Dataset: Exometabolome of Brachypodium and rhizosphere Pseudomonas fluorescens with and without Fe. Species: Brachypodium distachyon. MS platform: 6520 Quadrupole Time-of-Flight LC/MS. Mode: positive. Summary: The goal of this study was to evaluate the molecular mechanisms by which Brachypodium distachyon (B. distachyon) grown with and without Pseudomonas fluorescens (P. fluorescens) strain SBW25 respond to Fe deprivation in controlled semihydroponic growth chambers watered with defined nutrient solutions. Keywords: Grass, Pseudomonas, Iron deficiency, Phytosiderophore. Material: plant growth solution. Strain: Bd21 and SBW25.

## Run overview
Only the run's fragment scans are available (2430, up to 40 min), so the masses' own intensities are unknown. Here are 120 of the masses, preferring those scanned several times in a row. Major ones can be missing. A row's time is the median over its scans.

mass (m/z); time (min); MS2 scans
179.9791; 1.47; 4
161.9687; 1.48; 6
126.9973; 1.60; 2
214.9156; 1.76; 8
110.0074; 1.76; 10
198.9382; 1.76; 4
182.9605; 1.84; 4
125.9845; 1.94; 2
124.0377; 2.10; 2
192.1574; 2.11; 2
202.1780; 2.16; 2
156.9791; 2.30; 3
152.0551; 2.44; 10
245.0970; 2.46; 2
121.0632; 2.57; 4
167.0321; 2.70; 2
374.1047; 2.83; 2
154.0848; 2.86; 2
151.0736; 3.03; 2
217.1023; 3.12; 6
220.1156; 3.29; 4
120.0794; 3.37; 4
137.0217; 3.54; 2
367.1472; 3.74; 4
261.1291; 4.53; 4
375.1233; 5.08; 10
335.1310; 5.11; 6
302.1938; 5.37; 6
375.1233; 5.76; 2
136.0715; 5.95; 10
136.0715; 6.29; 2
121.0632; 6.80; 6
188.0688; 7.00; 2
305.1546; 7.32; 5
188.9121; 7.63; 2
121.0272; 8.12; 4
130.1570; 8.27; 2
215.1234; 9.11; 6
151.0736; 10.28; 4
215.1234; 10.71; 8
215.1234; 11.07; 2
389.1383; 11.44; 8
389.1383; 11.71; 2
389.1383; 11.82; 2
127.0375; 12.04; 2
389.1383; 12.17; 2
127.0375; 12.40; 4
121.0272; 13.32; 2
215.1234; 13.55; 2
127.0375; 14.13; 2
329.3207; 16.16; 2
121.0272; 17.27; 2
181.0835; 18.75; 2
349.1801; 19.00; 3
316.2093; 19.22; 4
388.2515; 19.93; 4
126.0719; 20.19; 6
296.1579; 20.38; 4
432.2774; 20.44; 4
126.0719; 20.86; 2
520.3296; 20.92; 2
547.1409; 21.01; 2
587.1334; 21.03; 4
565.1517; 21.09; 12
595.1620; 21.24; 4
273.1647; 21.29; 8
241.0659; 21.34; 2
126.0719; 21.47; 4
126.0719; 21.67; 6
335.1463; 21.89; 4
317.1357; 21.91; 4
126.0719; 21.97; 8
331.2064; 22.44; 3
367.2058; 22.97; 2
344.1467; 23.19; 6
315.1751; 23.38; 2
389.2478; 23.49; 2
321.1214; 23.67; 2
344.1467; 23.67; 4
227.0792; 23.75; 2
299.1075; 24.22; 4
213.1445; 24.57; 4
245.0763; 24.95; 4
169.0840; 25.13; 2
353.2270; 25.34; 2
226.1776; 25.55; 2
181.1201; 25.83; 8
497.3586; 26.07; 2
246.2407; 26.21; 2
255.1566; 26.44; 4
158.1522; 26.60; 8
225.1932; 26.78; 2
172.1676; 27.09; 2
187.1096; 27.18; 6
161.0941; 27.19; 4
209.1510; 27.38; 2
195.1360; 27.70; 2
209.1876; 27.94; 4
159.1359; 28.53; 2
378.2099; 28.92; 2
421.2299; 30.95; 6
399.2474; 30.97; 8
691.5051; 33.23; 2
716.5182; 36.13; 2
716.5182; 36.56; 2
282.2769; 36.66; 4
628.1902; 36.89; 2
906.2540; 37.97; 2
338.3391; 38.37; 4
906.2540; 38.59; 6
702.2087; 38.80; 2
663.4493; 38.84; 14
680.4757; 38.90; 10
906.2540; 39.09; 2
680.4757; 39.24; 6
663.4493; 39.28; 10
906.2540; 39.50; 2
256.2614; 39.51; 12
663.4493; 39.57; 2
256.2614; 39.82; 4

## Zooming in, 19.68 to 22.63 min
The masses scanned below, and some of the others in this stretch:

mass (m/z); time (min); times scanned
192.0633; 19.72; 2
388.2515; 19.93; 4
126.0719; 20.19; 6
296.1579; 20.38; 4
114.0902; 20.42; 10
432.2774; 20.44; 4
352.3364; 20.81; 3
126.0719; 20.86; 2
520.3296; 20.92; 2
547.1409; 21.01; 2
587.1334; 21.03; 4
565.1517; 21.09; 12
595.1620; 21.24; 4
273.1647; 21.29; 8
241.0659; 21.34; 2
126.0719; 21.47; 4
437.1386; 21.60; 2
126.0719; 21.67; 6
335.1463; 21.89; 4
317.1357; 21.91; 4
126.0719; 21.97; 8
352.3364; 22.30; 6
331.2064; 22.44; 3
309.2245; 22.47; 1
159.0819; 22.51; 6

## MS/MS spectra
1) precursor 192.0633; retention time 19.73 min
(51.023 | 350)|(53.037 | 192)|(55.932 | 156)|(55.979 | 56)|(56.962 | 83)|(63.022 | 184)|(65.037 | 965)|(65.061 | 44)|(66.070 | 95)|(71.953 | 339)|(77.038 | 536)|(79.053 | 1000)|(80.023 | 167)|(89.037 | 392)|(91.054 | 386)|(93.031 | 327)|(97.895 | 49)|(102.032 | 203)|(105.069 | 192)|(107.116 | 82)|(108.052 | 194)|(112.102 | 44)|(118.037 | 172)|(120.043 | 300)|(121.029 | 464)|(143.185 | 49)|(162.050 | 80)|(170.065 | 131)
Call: Tentative composition C10H10NO3+. This scan alone may not settle the call.
Peak assignments:
- m/z 51.023 C4H3+
- m/z 53.037 C4H5+
- m/z 63.022 C5H3+
- m/z 65.037 C5H5+
- m/z 77.038 C6H5+
- m/z 79.053 C6H7+
- m/z 89.037 C7H5+
- m/z 91.054 C7H7+
- m/z 105.069 C8H9+ loss of C2HNO3
- m/z 120.043 C7H6NO+ loss of C3H4O2

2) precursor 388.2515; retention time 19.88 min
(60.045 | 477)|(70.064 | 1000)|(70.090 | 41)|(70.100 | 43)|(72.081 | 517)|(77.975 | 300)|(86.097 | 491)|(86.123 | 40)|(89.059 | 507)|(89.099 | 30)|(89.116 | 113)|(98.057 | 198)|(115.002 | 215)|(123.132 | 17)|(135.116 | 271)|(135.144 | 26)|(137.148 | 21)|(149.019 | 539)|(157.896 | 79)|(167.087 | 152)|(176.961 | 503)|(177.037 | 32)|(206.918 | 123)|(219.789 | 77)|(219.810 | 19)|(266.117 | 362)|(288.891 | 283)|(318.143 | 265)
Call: Tentative composition C16H38NO9+. This scan alone may not settle the call.

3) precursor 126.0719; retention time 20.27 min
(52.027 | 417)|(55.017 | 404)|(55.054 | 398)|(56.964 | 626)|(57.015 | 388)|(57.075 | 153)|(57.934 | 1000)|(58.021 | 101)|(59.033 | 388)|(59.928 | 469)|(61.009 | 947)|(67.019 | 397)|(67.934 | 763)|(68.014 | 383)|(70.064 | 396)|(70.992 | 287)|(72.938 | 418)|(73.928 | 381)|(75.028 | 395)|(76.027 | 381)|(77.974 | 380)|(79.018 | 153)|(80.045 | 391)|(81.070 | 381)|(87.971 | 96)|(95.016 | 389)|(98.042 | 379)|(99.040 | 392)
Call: Reads as inorganic or metal-containing ion. This scan alone may not settle the call.

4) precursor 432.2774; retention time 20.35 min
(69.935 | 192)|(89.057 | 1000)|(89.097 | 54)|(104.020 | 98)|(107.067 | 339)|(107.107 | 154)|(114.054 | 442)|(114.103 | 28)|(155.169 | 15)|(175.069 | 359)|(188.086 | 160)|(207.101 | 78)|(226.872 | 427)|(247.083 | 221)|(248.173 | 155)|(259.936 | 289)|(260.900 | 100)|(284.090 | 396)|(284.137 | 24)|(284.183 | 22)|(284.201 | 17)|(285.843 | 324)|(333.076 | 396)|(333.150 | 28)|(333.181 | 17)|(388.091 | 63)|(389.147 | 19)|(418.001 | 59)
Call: Tentative composition C18H42NO10+. This scan alone may not settle the call. Some main peaks are unassigned, so the spectrum may be mixed.

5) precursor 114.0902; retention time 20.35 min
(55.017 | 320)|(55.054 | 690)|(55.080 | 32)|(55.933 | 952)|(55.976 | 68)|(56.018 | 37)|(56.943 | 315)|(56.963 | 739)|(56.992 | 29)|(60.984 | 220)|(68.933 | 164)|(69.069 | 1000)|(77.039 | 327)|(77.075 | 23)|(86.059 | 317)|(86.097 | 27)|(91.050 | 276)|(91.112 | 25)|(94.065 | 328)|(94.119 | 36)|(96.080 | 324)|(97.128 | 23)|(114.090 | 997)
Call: Likely formula C6H11NO ([M+H]+, ion C6H12NO+).

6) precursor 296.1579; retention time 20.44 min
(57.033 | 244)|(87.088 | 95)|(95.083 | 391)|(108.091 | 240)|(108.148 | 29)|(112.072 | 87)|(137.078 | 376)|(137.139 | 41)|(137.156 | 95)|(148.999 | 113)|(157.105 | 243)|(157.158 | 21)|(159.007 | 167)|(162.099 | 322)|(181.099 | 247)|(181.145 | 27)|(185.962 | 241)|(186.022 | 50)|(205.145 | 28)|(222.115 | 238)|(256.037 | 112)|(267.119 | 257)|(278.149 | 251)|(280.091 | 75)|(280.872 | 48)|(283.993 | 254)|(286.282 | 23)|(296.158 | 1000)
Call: Tentative composition C14H22N3O4+. This scan alone may not settle the call.

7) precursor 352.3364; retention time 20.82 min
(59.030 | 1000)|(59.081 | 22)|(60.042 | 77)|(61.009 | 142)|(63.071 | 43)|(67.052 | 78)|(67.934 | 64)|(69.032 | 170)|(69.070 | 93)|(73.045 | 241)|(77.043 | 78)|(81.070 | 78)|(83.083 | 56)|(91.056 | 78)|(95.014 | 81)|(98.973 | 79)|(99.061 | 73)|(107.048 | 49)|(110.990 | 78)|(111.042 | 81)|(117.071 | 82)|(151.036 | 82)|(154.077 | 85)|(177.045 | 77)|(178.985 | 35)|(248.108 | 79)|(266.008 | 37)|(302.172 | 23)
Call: By mass alone: 81.070 C6H9+, 69.070 C5H9+.

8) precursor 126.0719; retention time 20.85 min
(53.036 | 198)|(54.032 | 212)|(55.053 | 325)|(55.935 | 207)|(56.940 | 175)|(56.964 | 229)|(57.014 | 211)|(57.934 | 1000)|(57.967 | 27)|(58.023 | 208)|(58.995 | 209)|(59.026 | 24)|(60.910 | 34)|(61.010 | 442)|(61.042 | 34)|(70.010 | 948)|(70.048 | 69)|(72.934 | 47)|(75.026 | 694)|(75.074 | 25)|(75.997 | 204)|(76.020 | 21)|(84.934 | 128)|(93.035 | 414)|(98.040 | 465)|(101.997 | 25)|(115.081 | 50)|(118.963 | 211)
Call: Reads as inorganic or metal-containing ion. This scan alone may not settle the call.

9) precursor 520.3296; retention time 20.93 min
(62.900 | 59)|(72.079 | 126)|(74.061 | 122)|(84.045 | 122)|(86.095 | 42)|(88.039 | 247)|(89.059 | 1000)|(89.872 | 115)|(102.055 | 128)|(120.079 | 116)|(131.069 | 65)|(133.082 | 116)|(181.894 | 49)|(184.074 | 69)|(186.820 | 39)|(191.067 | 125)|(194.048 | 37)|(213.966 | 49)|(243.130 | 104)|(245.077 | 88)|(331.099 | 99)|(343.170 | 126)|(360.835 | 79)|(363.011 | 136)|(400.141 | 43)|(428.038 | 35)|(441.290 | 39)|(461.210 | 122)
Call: Tentative composition C22H50NO12+.
Peak assignments:
- m/z 89.059 C4H9O2+
- m/z 131.069 C6H11O3+

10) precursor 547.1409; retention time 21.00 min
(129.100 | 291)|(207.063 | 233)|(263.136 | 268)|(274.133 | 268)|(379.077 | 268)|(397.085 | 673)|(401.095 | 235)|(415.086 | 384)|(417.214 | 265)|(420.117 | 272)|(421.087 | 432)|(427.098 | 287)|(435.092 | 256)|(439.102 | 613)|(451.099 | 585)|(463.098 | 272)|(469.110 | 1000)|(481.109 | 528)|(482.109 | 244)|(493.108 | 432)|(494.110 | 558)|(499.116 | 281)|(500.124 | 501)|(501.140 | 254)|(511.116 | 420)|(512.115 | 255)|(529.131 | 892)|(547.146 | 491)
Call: [M+H-H2O]+ of C26H28O14; probably Schaftoside, O=c1cc(-c2ccc(O)cc2)oc2c(C3OCC(O)C(O)C3O)c(O)c(C3OC(CO)C(O)C(O)C3O)c(O)c12 or a near isomer.
Peak assignments:
- m/z 207.063 C11H11O4+
- m/z 274.133 C20H18O+•
- m/z 379.077 C21H15O7+
- m/z 415.086 C17H19O12+
- m/z 420.117 C24H20O7+•
- m/z 421.087 C23H17O8+
- m/z 427.098 C22H19O9+
- m/z 451.099 C24H19O9+
- m/z 463.098 C25H19O9+
- m/z 469.110 C24H21O10+ loss of C2H6O3
- m/z 481.109 C25H21O10+
- m/z 493.108 C26H21O10+ loss of 3 H2O
- m/z 499.116 C25H23O11+ loss of CH4O2
- m/z 511.116 C26H23O11+ loss of 2 H2O
- m/z 529.131 C26H25O12+ loss of H2O
- m/z 547.146 precursor
Structure candidates for C26H28O14 [M+H-H2O]+, most likely first:
- Schaftoside, O=c1cc(-c2ccc(O)cc2)oc2c(C3OCC(O)C(O)C3O)c(O)c(C3OC(CO)C(O)C(O)C3O)c(O)c12 45%
- Isoschaftoside, O=c1cc(-c2ccc(O)cc2)oc2c(C3OC(CO)C(O)C(O)C3O)c(O)c(C3OCC(O)C(O)C3O)c(O)c12 19%
- Apigenin 6-C-glucoside 8-C-arabinoside, O=c1cc(-c2ccc(O)cc2)oc2c(C3OC(CO)C(O)C3O)c(O)c(C3OC(CO)C(O)C(O)C3O)c(O)c12 13%
- O=c1c(C2OCC(O)C(O)C2O)c(-c2ccc(O)cc2)oc2cc(O)c(C3OC(CO)C(O)C(O)C3O)c(O)c12 4%
- O=c1cc(-c2ccc(O)cc2)oc2c(C3OC(CO)C(O)C(O)C3O)c(O)c(C3OC(CO)C(O)C3O)c(O)c12 4%
- something else 15%

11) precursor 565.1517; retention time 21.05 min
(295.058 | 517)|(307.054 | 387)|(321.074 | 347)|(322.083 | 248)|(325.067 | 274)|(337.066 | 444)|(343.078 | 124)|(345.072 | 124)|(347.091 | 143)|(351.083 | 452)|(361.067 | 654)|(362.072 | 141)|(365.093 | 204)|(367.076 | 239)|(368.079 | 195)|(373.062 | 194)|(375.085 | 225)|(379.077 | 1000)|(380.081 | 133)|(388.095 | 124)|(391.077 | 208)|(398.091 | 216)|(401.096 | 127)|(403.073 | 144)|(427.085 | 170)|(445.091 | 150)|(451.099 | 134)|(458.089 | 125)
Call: Comes out with scan 10, and the two masses fit one molecule, C26H28O14, as [M+H-H2O]+ there and [M+H]+ here. That would make the ion C26H29O14+.

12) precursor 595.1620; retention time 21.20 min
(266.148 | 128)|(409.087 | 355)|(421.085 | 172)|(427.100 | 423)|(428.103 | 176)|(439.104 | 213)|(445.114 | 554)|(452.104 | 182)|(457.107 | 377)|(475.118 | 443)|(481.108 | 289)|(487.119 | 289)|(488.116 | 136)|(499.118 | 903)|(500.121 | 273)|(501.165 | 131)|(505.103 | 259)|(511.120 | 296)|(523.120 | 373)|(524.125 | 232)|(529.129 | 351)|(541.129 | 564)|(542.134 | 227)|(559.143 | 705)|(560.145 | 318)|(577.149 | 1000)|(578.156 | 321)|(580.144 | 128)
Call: Composition C27H31O15+; not identified further.
Peak assignments:
- m/z 266.148 C15H22O4+•
- m/z 427.100 C22H19O9+
- m/z 439.104 C16H23O14+
- m/z 445.114 C15H25O15+
- m/z 452.104 C24H20O9+•
- m/z 457.107 C23H21O10+
- m/z 475.118 C23H23O11+
- m/z 481.108 C25H21O10+
- m/z 487.119 C24H23O11+
- m/z 499.118 C25H23O11+
- m/z 511.120 C26H23O11+
- m/z 523.120 C27H23O11+
- m/z 524.125 C27H24O11+•
- m/z 529.129 C26H25O12+
- m/z 541.129 C27H25O12+ loss of 3 H2O
- m/z 559.143 C27H27O13+ loss of 2 H2O
- m/z 577.149 C27H29O14+ loss of H2O
- m/z 578.156 C27H30O14+•

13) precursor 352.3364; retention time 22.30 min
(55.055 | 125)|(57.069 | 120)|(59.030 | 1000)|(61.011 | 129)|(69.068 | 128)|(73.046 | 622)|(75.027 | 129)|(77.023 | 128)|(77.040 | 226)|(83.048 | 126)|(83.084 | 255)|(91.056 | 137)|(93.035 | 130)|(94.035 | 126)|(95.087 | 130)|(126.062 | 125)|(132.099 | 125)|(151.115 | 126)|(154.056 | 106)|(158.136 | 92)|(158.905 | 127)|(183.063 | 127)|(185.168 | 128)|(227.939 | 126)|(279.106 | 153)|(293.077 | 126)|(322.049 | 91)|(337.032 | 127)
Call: By mass alone: 83.084 C6H11+, 77.023 C2H5O3+, 69.068 C5H9+, 57.069 C4H9+.

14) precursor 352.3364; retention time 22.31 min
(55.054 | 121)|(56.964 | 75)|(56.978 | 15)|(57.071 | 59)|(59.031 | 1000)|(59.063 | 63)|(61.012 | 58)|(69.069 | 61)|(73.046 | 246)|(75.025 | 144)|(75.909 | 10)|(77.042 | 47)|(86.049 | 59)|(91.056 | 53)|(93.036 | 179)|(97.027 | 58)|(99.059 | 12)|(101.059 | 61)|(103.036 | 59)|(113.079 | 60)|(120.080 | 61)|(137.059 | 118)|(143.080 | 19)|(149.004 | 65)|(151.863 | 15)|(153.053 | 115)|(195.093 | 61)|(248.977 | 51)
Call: By mass alone: 120.080 C8H10N+, 69.069 C5H9+, 55.054 C4H7+.

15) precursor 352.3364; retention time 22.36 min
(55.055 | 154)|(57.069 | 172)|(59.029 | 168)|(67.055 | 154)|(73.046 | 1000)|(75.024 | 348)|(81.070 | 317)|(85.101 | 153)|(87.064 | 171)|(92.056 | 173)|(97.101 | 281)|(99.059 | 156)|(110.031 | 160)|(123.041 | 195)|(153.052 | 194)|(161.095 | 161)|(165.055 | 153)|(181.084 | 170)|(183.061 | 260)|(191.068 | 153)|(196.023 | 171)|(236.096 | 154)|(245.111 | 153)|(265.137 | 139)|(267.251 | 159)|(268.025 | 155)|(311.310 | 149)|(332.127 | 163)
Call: By mass alone: 97.101 C7H13+, 85.101 C6H13+, 81.070 C6H9+, 57.069 C4H9+, 55.055 C4H7+.

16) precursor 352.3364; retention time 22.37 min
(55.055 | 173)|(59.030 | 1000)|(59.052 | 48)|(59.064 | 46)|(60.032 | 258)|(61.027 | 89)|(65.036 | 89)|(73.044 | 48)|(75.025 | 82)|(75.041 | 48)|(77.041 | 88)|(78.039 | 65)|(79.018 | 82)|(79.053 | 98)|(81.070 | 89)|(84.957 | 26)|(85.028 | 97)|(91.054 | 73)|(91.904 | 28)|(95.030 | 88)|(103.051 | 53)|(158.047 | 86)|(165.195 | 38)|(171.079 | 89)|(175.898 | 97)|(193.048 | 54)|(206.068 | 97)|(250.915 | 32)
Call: By mass alone: 91.054 C7H7+, 85.028 C4H5O2+, 81.070 C6H9+, 79.053 C6H7+, 79.018 C5H3O+, 61.027 C2H5O2+, 55.055 C4H7+.

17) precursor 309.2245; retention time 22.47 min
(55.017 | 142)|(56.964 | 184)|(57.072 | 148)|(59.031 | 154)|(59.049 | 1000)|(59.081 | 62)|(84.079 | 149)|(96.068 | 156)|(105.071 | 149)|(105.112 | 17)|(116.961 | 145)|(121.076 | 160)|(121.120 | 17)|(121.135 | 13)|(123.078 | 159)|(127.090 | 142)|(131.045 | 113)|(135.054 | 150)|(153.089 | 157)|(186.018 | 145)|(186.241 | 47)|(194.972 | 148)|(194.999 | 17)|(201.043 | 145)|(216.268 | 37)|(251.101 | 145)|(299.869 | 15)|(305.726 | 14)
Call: By mass alone: 59.049 C3H7O+, 55.017 C3H3O+.

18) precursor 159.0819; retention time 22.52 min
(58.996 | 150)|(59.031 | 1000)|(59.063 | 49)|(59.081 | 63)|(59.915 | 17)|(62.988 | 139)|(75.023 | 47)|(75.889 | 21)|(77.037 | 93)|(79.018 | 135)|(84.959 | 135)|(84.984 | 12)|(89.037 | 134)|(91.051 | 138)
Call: By mass alone: 79.018 C5H3O+.

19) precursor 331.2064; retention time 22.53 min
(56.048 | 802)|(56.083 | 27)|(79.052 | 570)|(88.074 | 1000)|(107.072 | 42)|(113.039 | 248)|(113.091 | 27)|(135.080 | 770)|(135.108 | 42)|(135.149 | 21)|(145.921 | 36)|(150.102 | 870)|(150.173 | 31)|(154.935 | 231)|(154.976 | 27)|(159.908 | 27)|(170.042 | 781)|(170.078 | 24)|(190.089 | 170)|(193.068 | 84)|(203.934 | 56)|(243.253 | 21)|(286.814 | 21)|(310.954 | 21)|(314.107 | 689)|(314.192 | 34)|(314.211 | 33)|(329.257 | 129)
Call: By mass alone: 135.080 C9H11O+, 88.074 C4H10NO+, 56.048 C3H6N+.

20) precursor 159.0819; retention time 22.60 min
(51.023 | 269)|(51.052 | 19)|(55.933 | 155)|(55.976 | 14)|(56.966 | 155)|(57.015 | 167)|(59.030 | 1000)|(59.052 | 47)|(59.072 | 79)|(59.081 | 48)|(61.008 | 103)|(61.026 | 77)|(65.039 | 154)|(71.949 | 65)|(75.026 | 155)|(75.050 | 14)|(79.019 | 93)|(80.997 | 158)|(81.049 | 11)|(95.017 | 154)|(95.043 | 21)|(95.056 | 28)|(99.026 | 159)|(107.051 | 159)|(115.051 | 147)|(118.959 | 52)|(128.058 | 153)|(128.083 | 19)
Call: By mass alone: 65.039 C5H5+, 51.023 C4H3+.

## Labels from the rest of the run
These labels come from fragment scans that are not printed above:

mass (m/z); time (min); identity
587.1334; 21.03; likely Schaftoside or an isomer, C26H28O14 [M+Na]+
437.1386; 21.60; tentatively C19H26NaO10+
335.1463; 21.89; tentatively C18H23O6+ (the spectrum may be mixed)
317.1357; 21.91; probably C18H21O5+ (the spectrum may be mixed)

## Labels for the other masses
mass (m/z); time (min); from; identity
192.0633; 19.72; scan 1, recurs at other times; tentatively C10H10NO3+ (perhaps background, or a peak's tail)
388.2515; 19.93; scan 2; tentatively C16H38NO9+
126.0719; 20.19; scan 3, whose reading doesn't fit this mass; unlabelled
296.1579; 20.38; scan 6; tentatively C14H22N3O4+
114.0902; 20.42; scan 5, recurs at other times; probably C6H11NO [M+H]+ (perhaps background, or a peak's tail)
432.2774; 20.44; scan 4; tentatively C18H42NO10+ (the spectrum may be mixed)
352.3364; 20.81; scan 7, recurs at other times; unlabelled (perhaps background, or a peak's tail)
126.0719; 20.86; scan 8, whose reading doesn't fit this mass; unlabelled
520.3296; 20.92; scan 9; tentatively C22H50NO12+
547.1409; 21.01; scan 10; likely Schaftoside or an isomer, C26H28O14 [M+H-H2O]+
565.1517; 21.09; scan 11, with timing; probably [M+H]+ of the molecule that gives 587.1334 (likely Schaftoside or an isomer)
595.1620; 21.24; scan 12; C27H31O15+
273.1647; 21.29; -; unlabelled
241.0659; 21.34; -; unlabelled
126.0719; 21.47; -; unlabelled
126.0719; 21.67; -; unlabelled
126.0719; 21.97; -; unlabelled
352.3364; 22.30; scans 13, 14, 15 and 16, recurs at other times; unlabelled (perhaps background, or a peak's tail)
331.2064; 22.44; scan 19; unlabelled
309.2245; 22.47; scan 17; unlabelled
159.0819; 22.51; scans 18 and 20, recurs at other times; unlabelled (perhaps background, or a peak's tail)

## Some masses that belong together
- At 21.03 min, 2 masses probably come from one molecule, likely Schaftoside or an isomer (C26H28O14): 587.1334 [M+Na]+ and 565.1517 [M+H]+.